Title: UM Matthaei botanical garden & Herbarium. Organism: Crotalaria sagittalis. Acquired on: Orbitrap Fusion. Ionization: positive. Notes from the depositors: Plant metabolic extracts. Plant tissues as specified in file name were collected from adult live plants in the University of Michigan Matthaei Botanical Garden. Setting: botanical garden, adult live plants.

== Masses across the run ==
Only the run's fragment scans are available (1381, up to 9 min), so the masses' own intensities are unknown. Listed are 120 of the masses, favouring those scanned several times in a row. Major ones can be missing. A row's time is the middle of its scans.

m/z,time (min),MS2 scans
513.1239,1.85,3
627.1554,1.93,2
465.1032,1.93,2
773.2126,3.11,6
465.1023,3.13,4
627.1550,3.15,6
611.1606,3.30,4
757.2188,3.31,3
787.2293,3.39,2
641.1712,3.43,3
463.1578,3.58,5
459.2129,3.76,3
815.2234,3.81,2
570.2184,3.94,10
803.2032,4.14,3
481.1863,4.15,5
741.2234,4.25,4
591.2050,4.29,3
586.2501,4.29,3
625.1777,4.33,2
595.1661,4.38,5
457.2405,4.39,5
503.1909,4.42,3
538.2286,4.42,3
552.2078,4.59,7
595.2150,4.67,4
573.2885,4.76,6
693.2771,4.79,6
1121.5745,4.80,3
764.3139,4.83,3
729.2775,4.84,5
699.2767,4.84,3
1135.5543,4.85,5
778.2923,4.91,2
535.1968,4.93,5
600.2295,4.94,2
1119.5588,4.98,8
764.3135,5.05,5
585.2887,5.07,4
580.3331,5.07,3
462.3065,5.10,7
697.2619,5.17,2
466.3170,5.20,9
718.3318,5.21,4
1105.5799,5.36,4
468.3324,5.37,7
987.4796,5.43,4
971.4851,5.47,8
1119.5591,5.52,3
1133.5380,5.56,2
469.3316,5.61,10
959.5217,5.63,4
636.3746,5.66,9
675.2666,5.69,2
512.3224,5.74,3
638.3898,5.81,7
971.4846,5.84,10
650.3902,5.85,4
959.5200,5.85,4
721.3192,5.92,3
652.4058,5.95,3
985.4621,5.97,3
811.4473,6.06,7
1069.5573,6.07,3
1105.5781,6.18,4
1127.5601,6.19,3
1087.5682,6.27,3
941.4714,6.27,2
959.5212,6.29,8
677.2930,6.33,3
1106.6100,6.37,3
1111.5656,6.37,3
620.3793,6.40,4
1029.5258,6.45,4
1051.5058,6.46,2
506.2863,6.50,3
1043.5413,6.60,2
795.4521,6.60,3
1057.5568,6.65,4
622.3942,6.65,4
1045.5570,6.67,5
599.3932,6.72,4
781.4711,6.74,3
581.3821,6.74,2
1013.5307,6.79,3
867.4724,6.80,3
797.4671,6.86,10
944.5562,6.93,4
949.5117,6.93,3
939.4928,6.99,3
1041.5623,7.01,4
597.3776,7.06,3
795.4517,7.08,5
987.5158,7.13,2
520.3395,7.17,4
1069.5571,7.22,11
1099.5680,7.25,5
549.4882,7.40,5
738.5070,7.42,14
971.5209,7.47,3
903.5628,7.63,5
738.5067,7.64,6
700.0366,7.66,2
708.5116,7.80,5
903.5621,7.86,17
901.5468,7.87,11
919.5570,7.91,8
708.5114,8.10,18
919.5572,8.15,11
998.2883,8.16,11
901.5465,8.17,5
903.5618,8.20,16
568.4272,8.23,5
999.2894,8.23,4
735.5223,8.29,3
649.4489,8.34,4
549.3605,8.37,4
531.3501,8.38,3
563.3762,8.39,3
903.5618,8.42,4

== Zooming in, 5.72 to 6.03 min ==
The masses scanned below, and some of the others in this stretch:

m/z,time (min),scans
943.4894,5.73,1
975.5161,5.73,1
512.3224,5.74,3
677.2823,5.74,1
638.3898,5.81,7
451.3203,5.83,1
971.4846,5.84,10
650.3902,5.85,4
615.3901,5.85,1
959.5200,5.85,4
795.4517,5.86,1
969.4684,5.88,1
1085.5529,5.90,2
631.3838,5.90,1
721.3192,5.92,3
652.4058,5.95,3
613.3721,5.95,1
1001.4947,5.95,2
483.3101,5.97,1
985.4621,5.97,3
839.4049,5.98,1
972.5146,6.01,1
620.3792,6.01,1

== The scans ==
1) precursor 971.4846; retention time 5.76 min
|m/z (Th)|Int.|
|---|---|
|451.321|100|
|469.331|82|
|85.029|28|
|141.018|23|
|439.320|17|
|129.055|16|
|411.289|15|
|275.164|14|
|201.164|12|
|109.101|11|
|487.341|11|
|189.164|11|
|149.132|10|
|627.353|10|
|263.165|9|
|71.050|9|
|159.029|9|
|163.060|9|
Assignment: [M+H]+ of C48H74O20; a weak lead is CC1OC(OC2C(OC3C(OC4CCC5(C)C(CCC6(C)C5CC=C5C7CC(C)(C(=O)O)CC(=O)C7(C)CCC56C)C4(C)CO)OC(C(=O)O)C(O)C3O)OC(CO)C(O)C2O)C(O)C(O)C1O or something close to it.
Annotated peaks:
71.050 C4H7O+
85.029 C4H5O2+
109.101 C8H13+
129.055 C6H9O3+
141.018 C6H5O4+
159.029 C6H7O5+
163.060 C6H11O5+
189.164 C14H21+
201.164 C15H21+
263.165 C16H23O3+
275.164 C17H23O3+
411.289 C27H39O3+
439.320 C29H43O3+
451.321 C30H43O3+
469.331 C30H45O4+
487.341 C30H47O5+
627.353 C36H51O9+

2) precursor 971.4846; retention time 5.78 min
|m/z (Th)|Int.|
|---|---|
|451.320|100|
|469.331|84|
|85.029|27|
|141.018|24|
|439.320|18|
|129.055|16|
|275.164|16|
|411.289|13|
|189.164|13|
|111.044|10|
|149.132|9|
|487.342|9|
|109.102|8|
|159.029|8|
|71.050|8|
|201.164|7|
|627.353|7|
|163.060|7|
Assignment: [M+H]+ of C48H74O20; a weak lead is CC1OC(OC2C(OC3C(OC4CCC5(C)C(CCC6(C)C5CC=C5C7CC(C)(C(=O)O)CC(=O)C7(C)CCC56C)C4(C)CO)OC(C(=O)O)C(O)C3O)OC(CO)C(O)C2O)C(O)C(O)C1O or something close to it.
Annotated peaks:
71.050 C4H7O+
85.029 C4H5O2+
109.102 C8H13+
111.044 C6H7O2+
129.055 C6H9O3+
141.018 C6H5O4+
159.029 C6H7O5+
163.060 C6H11O5+
189.164 C14H21+
201.164 C15H21+
275.164 C17H23O3+
411.289 C27H39O3+
439.320 C29H43O3+
451.320 C30H43O3+
469.331 C30H45O4+
487.342 C30H47O5+
627.353 C36H51O9+

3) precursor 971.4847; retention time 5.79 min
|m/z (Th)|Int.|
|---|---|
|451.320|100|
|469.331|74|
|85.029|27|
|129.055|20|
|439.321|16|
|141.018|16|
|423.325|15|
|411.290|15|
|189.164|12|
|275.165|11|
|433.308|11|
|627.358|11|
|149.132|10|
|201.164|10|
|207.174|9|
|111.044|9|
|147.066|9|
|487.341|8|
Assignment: [M+H]+ of C48H74O20; a weak lead is CC1OC(OC2C(OC3C(OC4CCC5(C)C(CCC6(C)C5CC=C5C7CC(C)(C(=O)O)CC(=O)C7(C)CCC56C)C4(C)CO)OC(C(=O)O)C(O)C3O)OC(CO)C(O)C2O)C(O)C(O)C1O or something close to it.
Annotated peaks:
85.029 C4H5O2+
111.044 C6H7O2+
129.055 C6H9O3+
141.018 C6H5O4+
147.066 C6H11O4+
189.164 C14H21+
201.164 C15H21+
207.174 C14H23O+
275.165 C17H23O3+
411.290 C27H39O3+
423.325 C29H43O2+
439.321 C29H43O3+
451.320 C30H43O3+
469.331 C30H45O4+
487.341 C30H47O5+
627.358 C29H55O14+

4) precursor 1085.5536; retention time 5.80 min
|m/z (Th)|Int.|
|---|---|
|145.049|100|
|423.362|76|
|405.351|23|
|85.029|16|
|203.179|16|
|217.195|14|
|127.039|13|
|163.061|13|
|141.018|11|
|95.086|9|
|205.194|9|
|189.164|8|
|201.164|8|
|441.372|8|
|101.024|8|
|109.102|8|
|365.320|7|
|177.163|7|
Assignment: [M+H]+ of C54H84O22; a weak lead is CC1=C(O)C(=O)CC(OC2CC(C)(C)CC3C4=CCC5C6(C)CCC(OC7OC(C(=O)O)C(O)C(O)C7OC7OC(CO)C(O)C(O)C7OC7OC(CO)C(O)C(O)C7O)C(C)(CO)C6CCC5(C)C4(C)CCC23C)O1 or something close to it.
Annotated peaks:
85.029 C4H5O2+
95.086 C7H11+
101.024 C4H5O3+
109.102 C8H13+
127.039 C6H7O3+
141.018 C6H5O4+
145.049 C6H9O4+
163.061 C6H11O5+
177.163 C13H21+
189.164 C14H21+
201.164 C15H21+
203.179 C15H23+
217.195 C16H25+
365.320 C27H41+
405.351 C30H45+
423.362 C30H47O+
441.372 C30H49O2+

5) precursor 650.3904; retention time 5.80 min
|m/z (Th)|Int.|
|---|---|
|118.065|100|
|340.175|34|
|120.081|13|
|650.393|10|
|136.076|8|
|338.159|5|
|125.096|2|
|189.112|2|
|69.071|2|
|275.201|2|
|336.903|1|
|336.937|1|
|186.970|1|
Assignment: Ranked ion formulas (unconfirmed): C35H56NO10+, score 0.67. Under C35H56NO10+: peaks explained: 340.175 C17H26NO6+, 338.159 C17H24NO6+.

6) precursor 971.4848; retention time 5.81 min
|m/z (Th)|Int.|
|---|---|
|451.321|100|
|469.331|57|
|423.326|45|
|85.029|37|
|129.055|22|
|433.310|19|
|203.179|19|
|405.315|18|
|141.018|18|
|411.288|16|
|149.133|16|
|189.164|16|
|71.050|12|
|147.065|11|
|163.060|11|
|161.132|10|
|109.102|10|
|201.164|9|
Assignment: [M+H]+ of C48H74O20; a weak lead is CC1OC(OC2C(OC3C(OC4CCC5(C)C(CCC6(C)C5CC=C5C7CC(C)(C(=O)O)CC(=O)C7(C)CCC56C)C4(C)CO)OC(C(=O)O)C(O)C3O)OC(CO)C(O)C2O)C(O)C(O)C1O or something close to it.
Annotated peaks:
71.050 C4H7O+
85.029 C4H5O2+
109.102 C8H13+
129.055 C6H9O3+
141.018 C6H5O4+
147.065 C6H11O4+
161.132 C12H17+
163.060 C6H11O5+
189.164 C14H21+
201.164 C15H21+
203.179 C15H23+
405.315 C29H41O+
411.288 C27H39O3+
423.326 C29H43O2+
433.310 C30H41O2+
451.321 C30H43O3+
469.331 C30H45O4+

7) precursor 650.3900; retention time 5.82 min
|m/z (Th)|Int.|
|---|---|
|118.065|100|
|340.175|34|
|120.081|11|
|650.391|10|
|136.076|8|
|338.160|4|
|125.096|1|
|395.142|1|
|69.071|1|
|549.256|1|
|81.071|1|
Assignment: Ranked ion formulas (unconfirmed): C35H56NO10+, score 0.71. Under C35H56NO10+: assigned product ions: 340.175 C17H26NO6+, 338.160 C17H24NO6+.

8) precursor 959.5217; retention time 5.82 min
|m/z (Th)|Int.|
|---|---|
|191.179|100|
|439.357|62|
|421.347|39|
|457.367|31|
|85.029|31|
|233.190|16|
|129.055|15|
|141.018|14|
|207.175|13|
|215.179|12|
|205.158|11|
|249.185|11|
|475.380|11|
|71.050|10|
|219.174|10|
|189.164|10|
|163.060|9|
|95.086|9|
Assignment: Likely formula C48H78O19 ([M+H]+, ion C48H79O19+).
Candidates for C48H78O19 [M+H]+, with the chance of each:
CC1OC(OC2C(OC3C(OC4CCC5(C)C(CCC6(C)C5CC=C5C7CC(C)(CO)CC(O)C7(C)CCC56C)C4(C)CO)OC(C(=O)O)C(O)C3O)OC(CO)C(O)C2O)C(O)C(O)C1O 20%
soyasaponin A3, CC1OC(OC2C(OC3C(OC4CCC5(C)C(CCC6(C)C5CC=C5C7CC(C)(C)C(O)C(O)C7(C)CCC56C)C4(C)CO)OC(C(=O)O)C(O)C3O)OC(CO)C(O)C2O)C(O)C(O)C1O 10%
not listed 70%
Annotated peaks:
71.050 C4H7O+
85.029 C4H5O2+
95.086 C7H11+
129.055 C6H9O3+
141.018 C6H5O4+
163.060 C6H11O5+
189.164 C14H21+
191.179 C14H23+
205.158 C14H21O+
207.175 C14H23O+
215.179 C16H23+
219.174 C15H23O+
233.190 C16H25O+
249.185 C16H25O2+
421.347 C30H45O+
439.357 C30H47O2+
457.367 C30H49O3+
475.380 C30H51O4+

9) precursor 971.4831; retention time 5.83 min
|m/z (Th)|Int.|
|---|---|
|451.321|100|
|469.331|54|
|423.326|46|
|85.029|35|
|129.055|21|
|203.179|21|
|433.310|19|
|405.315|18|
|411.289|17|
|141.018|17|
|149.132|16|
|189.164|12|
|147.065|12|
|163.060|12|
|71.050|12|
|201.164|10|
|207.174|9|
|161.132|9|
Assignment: [M+H]+ of C48H74O20; a weak lead is CC1OC(OC2C(OC3C(OC4CCC5(C)C(CCC6(C)C5CC=C5C7CC(C)(C(=O)O)CC(=O)C7(C)CCC56C)C4(C)CO)OC(C(=O)O)C(O)C3O)OC(CO)C(O)C2O)C(O)C(O)C1O or something close to it.
Annotated peaks:
71.050 C4H7O+
85.029 C4H5O2+
129.055 C6H9O3+
141.018 C6H5O4+
147.065 C6H11O4+
161.132 C12H17+
163.060 C6H11O5+
189.164 C14H21+
201.164 C15H21+
203.179 C15H23+
207.174 C14H23O+
405.315 C29H41O+
411.289 C27H39O3+
423.326 C29H43O2+
433.310 C30H41O2+
451.321 C30H43O3+
469.331 C30H45O4+

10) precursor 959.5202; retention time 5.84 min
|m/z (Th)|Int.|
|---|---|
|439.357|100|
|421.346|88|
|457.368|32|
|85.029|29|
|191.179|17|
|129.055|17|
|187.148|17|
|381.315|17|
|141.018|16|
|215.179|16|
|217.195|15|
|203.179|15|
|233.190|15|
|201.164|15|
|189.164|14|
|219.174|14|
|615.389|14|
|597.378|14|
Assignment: Likely formula C48H78O19 ([M+H]+, ion C48H79O19+).
Candidates for C48H78O19 [M+H]+, with the chance of each:
CC1OC(OC2C(OC3C(OC4CCC5(C)C(CCC6(C)C5CC=C5C7CC(C)(CO)CC(O)C7(C)CCC56C)C4(C)CO)OC(C(=O)O)C(O)C3O)OC(CO)C(O)C2O)C(O)C(O)C1O 20%
soyasaponin A3, CC1OC(OC2C(OC3C(OC4CCC5(C)C(CCC6(C)C5CC=C5C7CC(C)(C)C(O)C(O)C7(C)CCC56C)C4(C)CO)OC(C(=O)O)C(O)C3O)OC(CO)C(O)C2O)C(O)C(O)C1O 10%
not listed 70%
Annotated peaks:
85.029 C4H5O2+
129.055 C6H9O3+
141.018 C6H5O4+
187.148 C14H19+
189.164 C14H21+
191.179 C14H23+
201.164 C15H21+
203.179 C15H23+
215.179 C16H23+
217.195 C16H25+
219.174 C15H23O+
233.190 C16H25O+
381.315 C27H41O+
421.346 C30H45O+
439.357 C30H47O2+
457.368 C30H49O3+
597.378 C36H53O7+
615.389 C36H55O8+

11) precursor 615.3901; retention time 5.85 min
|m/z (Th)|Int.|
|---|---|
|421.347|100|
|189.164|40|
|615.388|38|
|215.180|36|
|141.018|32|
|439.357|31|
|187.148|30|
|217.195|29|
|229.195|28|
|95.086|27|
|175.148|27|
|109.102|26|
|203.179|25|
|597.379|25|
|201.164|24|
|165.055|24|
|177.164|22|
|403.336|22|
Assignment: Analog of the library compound (CC(=O)OCC1(C)C(OC(C)=O)CCC2(C)CC3CCC4=C(CC(=O)C5C4(C)CCC(OC(C)=O)C5(C)C)CC3(C)CC21); mass difference +15.9949, +O. Likely C36H54O8, observed as [M+H]+. Probably an extra oxygen (hydroxylated or oxidized form); the site is not known. Treat the relationship as a lead only.
Annotated peaks:
95.086 C7H11+
109.102 C8H13+
141.018 C6H5O4+
175.148 C13H19+
177.164 C13H21+
187.148 C14H19+
189.164 C14H21+
201.164 C15H21+
203.179 C15H23+
215.180 C16H23+
217.195 C16H25+
229.195 C17H25+
421.347 C30H45O+
439.357 C30H47O2+
597.379 C36H53O7+ (loss of H2O)
615.388 precursor

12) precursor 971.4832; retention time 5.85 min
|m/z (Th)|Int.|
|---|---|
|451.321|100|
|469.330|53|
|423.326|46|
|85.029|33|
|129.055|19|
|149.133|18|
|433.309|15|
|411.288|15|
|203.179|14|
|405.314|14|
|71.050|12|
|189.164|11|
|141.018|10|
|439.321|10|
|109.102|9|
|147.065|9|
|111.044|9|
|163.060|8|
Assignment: [M+H]+ of C48H74O20; a weak lead is CC1OC(OC2C(OC3C(OC4CCC5(C)C(CCC6(C)C5CC=C5C7CC(C)(C(=O)O)CC(=O)C7(C)CCC56C)C4(C)CO)OC(C(=O)O)C(O)C3O)OC(CO)C(O)C2O)C(O)C(O)C1O or something close to it.
Annotated peaks:
71.050 C4H7O+
85.029 C4H5O2+
109.102 C8H13+
111.044 C6H7O2+
129.055 C6H9O3+
141.018 C6H5O4+
147.065 C6H11O4+
163.060 C6H11O5+
189.164 C14H21+
203.179 C15H23+
405.314 C29H41O+
411.288 C27H39O3+
423.326 C29H43O2+
433.309 C30H41O2+
439.321 C29H43O3+
451.321 C30H43O3+
469.330 C30H45O4+

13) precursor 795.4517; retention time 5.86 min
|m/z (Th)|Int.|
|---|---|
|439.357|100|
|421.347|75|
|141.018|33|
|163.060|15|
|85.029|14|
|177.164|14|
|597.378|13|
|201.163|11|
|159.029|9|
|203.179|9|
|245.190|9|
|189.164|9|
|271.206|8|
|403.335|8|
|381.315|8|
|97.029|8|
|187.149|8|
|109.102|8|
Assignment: Likely formula C42H66O14 ([M+H]+, ion C42H67O14+).
Candidates for C42H66O14 [M+H]+, with the chance of each:
CC1(C)CC(=O)C2(C)CCC3(C)C(=CCC4C5(C)CCC(OC6OC(C(=O)O)C(O)C(O)C6OC6OC(CO)C(O)C(O)C6O)C(C)(CO)C5CCC43C)C2C1 11%
not listed 89%
Annotated peaks:
85.029 C4H5O2+
97.029 C5H5O2+
109.102 C8H13+
141.018 C6H5O4+
159.029 C6H7O5+
163.060 C6H11O5+
177.164 C13H21+
187.149 C14H19+
189.164 C14H21+
201.163 C15H21+
203.179 C15H23+
245.190 C17H25O+
271.206 C19H27O+
381.315 C27H41O+
403.335 C30H43+
421.347 C30H45O+
439.357 C30H47O2+
597.378 C36H53O7+

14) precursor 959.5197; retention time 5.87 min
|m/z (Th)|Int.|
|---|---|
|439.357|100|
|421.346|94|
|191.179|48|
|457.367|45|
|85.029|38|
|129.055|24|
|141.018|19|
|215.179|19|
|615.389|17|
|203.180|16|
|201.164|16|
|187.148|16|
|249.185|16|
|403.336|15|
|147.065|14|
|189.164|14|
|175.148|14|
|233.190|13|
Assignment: Likely formula C48H78O19 ([M+H]+, ion C48H79O19+).
Candidates for C48H78O19 [M+H]+, with the chance of each:
CC1OC(OC2C(OC3C(OC4CCC5(C)C(CCC6(C)C5CC=C5C7CC(C)(CO)CC(O)C7(C)CCC56C)C4(C)CO)OC(C(=O)O)C(O)C3O)OC(CO)C(O)C2O)C(O)C(O)C1O 20%
soyasaponin A3, CC1OC(OC2C(OC3C(OC4CCC5(C)C(CCC6(C)C5CC=C5C7CC(C)(C)C(O)C(O)C7(C)CCC56C)C4(C)CO)OC(C(=O)O)C(O)C3O)OC(CO)C(O)C2O)C(O)C(O)C1O 10%
not listed 70%
Annotated peaks:
85.029 C4H5O2+
129.055 C6H9O3+
141.018 C6H5O4+
147.065 C6H11O4+
175.148 C13H19+
187.148 C14H19+
189.164 C14H21+
191.179 C14H23+
201.164 C15H21+
203.180 C15H23+
215.179 C16H23+
233.190 C16H25O+
249.185 C16H25O2+
403.336 C30H43+
421.346 C30H45O+
439.357 C30H47O2+
457.367 C30H49O3+
615.389 C36H55O8+

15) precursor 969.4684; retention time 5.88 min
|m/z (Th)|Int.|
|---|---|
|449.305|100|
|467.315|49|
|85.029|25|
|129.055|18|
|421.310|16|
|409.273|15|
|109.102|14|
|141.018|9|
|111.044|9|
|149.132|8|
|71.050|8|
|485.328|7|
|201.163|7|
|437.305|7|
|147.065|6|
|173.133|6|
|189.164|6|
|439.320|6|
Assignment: Composition C48H73O20+; not identified further.
Annotated peaks:
71.050 C4H7O+
85.029 C4H5O2+
109.102 C8H13+
111.044 C6H7O2+
129.055 C6H9O3+
141.018 C6H5O4+
147.065 C6H11O4+
173.133 C13H17+
189.164 C14H21+
409.273 C27H37O3+
421.310 C29H41O2+
437.305 C29H41O3+
439.320 C29H43O3+
449.305 C30H41O3+
467.315 C30H43O4+
485.328 C30H45O5+

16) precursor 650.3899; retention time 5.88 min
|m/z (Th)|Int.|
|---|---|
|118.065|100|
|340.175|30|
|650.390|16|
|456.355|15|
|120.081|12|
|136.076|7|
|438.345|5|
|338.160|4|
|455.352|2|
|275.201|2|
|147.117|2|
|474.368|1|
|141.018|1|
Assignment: Fragments with one fitting formula: 120.081 C8H10N+, 118.065 C8H8N+.

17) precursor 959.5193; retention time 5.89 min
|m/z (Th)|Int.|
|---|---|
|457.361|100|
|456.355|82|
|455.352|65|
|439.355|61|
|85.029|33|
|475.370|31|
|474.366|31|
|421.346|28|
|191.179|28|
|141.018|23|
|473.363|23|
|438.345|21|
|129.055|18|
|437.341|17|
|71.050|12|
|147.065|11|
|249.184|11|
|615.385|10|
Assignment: Composition C48H79O19+; not identified further.

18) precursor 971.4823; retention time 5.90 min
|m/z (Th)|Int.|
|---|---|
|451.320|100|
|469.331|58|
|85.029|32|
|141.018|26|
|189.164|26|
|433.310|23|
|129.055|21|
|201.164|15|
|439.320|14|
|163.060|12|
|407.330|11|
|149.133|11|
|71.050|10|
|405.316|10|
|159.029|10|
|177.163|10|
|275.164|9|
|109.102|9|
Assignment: [M+H]+ of C48H74O20; a weak lead is CC1OC(OC2C(OC3C(OC4CCC5(C)C(CCC6(C)C5CC=C5C7CC(C)(C(=O)O)CC(=O)C7(C)CCC56C)C4(C)CO)OC(C(=O)O)C(O)C3O)OC(CO)C(O)C2O)C(O)C(O)C1O or something close to it.
Annotated peaks:
71.050 C4H7O+
85.029 C4H5O2+
109.102 C8H13+
129.055 C6H9O3+
141.018 C6H5O4+
159.029 C6H7O5+
163.060 C6H11O5+
177.163 C13H21+
189.164 C14H21+
201.164 C15H21+
275.164 C17H23O3+
405.316 C29H41O+
407.330 C29H43O+
433.310 C30H41O2+
439.320 C29H43O3+
451.320 C30H43O3+
469.331 C30H45O4+

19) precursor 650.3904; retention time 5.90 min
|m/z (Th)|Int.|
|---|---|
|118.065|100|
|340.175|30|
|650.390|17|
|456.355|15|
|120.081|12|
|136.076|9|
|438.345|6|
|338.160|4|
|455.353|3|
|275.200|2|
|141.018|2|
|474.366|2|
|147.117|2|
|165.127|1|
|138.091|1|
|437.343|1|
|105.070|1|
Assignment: Fragments with one fitting formula: 136.076 C8H10NO+, 120.081 C8H10N+, 118.065 C8H8N+.

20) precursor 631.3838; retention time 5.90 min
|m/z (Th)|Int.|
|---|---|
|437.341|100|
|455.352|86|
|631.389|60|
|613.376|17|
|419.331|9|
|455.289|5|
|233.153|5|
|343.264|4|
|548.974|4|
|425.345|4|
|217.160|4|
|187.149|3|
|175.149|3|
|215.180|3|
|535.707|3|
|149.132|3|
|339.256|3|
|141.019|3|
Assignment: Losses from the precursor: H2O to 613.376, C6H8O6 to 455.352.

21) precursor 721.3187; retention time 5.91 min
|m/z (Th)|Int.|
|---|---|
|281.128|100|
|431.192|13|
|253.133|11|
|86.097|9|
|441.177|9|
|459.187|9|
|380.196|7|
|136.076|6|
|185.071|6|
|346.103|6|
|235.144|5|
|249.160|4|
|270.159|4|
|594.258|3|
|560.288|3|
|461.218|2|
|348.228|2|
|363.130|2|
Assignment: Fragments with one fitting formula: 86.097 C5H12N+. Ranked ion formulas (unconfirmed): C35H49N2O14+, score 0.09.

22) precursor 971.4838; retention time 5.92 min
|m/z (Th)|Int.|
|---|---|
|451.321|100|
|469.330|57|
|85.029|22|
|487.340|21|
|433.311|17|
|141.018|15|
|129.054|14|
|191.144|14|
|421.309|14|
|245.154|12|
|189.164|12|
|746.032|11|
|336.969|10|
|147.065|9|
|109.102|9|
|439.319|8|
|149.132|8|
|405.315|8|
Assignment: Likely formula C48H74O20 ([M+H]+, ion C48H75O20+).
Candidates for C48H74O20 [M+H]+, with the chance of each:
CC1OC(OC2C(OC3C(OC4CCC5(C)C(CCC6(C)C5CC=C5C7CC(C)(CO)C(O)CC78CC(OC8=O)C56C)C4(C)C)OC(C(=O)O)C(O)C3O)OC(CO)C(O)C2O)C(O)C(O)C1O 6%
CC1OC(OC2C(OC3C(OC4CCC5(C)C(CCC6(C)C5CC=C5C7CC(C)(C(=O)O)CC(=O)C7(C)CCC56C)C4(C)CO)OC(C(=O)O)C(O)C3O)OC(CO)C(O)C2O)C(O)C(O)C1O 6%
CC1OC(OC2C(OC3C(O)OC(C(=O)O)C(O)C3OC3CCC4(C)C(CCC5(C)C4CC=C4C6CC(C)(C(=O)O)CC(=O)C6(C)CCC45C)C3(C)CO)OC(CO)C(O)C2O)C(O)C(O)C1O 4%
not listed 84%
Annotated peaks:
85.029 C4H5O2+
109.102 C8H13+
129.054 C6H9O3+
141.018 C6H5O4+
147.065 C6H11O4+
189.164 C14H21+
191.144 C13H19O+
245.154 C16H21O2+
336.969 C9H5O14+
405.315 C29H41O+
421.309 C29H41O2+
433.311 C30H41O2+
451.321 C30H43O3+
469.330 C30H45O4+
487.340 C30H47O5+

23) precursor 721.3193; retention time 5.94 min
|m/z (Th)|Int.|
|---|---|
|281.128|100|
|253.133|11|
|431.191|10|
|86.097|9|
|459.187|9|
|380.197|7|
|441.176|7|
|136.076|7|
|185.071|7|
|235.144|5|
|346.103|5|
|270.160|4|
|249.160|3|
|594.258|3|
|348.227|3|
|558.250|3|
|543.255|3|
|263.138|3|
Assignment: Fragments with one fitting formula: 136.076 C8H10NO+, 86.097 C5H12N+.

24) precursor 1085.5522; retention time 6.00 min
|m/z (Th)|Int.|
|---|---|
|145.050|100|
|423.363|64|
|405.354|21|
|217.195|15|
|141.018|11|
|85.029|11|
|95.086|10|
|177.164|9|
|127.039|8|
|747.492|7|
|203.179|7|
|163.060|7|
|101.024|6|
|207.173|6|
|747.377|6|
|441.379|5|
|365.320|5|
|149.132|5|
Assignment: [M+H]+ of C54H84O22; a weak lead is CC1=C(O)C(=O)CC(OC2CC(C)(C)CC3C4=CCC5C6(C)CCC(OC7OC(C(=O)O)C(O)C(O)C7OC7OC(CO)C(O)C(O)C7OC7OC(CO)C(O)C(O)C7O)C(C)(CO)C6CCC5(C)C4(C)CCC23C)O1 or something close to it.
Annotated peaks:
85.029 C4H5O2+
95.086 C7H11+
101.024 C4H5O3+
127.039 C6H7O3+
141.018 C6H5O4+
145.050 C6H9O4+
163.060 C6H11O5+
177.164 C13H21+
203.179 C15H23+
217.195 C16H25+
365.320 C27H41+
423.363 C30H47O+
747.377 C36H59O16+
747.492 C39H71O13+

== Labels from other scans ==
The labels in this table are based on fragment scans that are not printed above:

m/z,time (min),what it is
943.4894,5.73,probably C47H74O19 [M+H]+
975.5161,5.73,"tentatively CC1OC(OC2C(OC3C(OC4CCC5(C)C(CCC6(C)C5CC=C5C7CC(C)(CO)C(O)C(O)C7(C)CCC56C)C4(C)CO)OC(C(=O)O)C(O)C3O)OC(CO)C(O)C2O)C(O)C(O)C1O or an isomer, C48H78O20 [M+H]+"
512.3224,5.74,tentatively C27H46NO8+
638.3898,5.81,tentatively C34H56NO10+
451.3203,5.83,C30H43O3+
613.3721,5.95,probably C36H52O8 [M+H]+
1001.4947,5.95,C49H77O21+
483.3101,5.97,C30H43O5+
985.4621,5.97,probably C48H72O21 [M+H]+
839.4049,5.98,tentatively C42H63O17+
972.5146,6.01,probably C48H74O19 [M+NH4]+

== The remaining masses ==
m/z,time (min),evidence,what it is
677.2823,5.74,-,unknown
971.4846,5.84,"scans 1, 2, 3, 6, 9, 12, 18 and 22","tentatively CC1OC(OC2C(OC3C(OC4CCC5(C)C(CCC6(C)C5CC=C5C7CC(C)(C(=O)O)CC(=O)C7(C)CCC56C)C4(C)CO)OC(C(=O)O)C(O)C3O)OC(CO)C(O)C2O)C(O)C(O)C1O or an isomer, C48H74O20 [M+H]+"
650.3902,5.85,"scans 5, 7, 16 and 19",unknown
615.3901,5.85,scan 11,probably C36H54O8 [M+H]+
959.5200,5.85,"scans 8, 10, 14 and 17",probably C48H78O19 [M+H]+
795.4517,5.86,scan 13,probably C42H66O14 [M+H]+
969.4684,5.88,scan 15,C48H73O20+
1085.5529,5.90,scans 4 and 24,"tentatively CC1=C(O)C(=O)CC(OC2CC(C)(C)CC3C4=CCC5C6(C)CCC(OC7OC(C(=O)O)C(O)C(O)C7OC7OC(CO)C(O)C(O)C7OC7OC(CO)C(O)C(O)C7O)C(C)(CO)C6CCC5(C)C4(C)CCC23C)O1 or an isomer, C54H84O22 [M+H]+"
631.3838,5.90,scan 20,unknown
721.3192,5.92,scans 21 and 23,unknown
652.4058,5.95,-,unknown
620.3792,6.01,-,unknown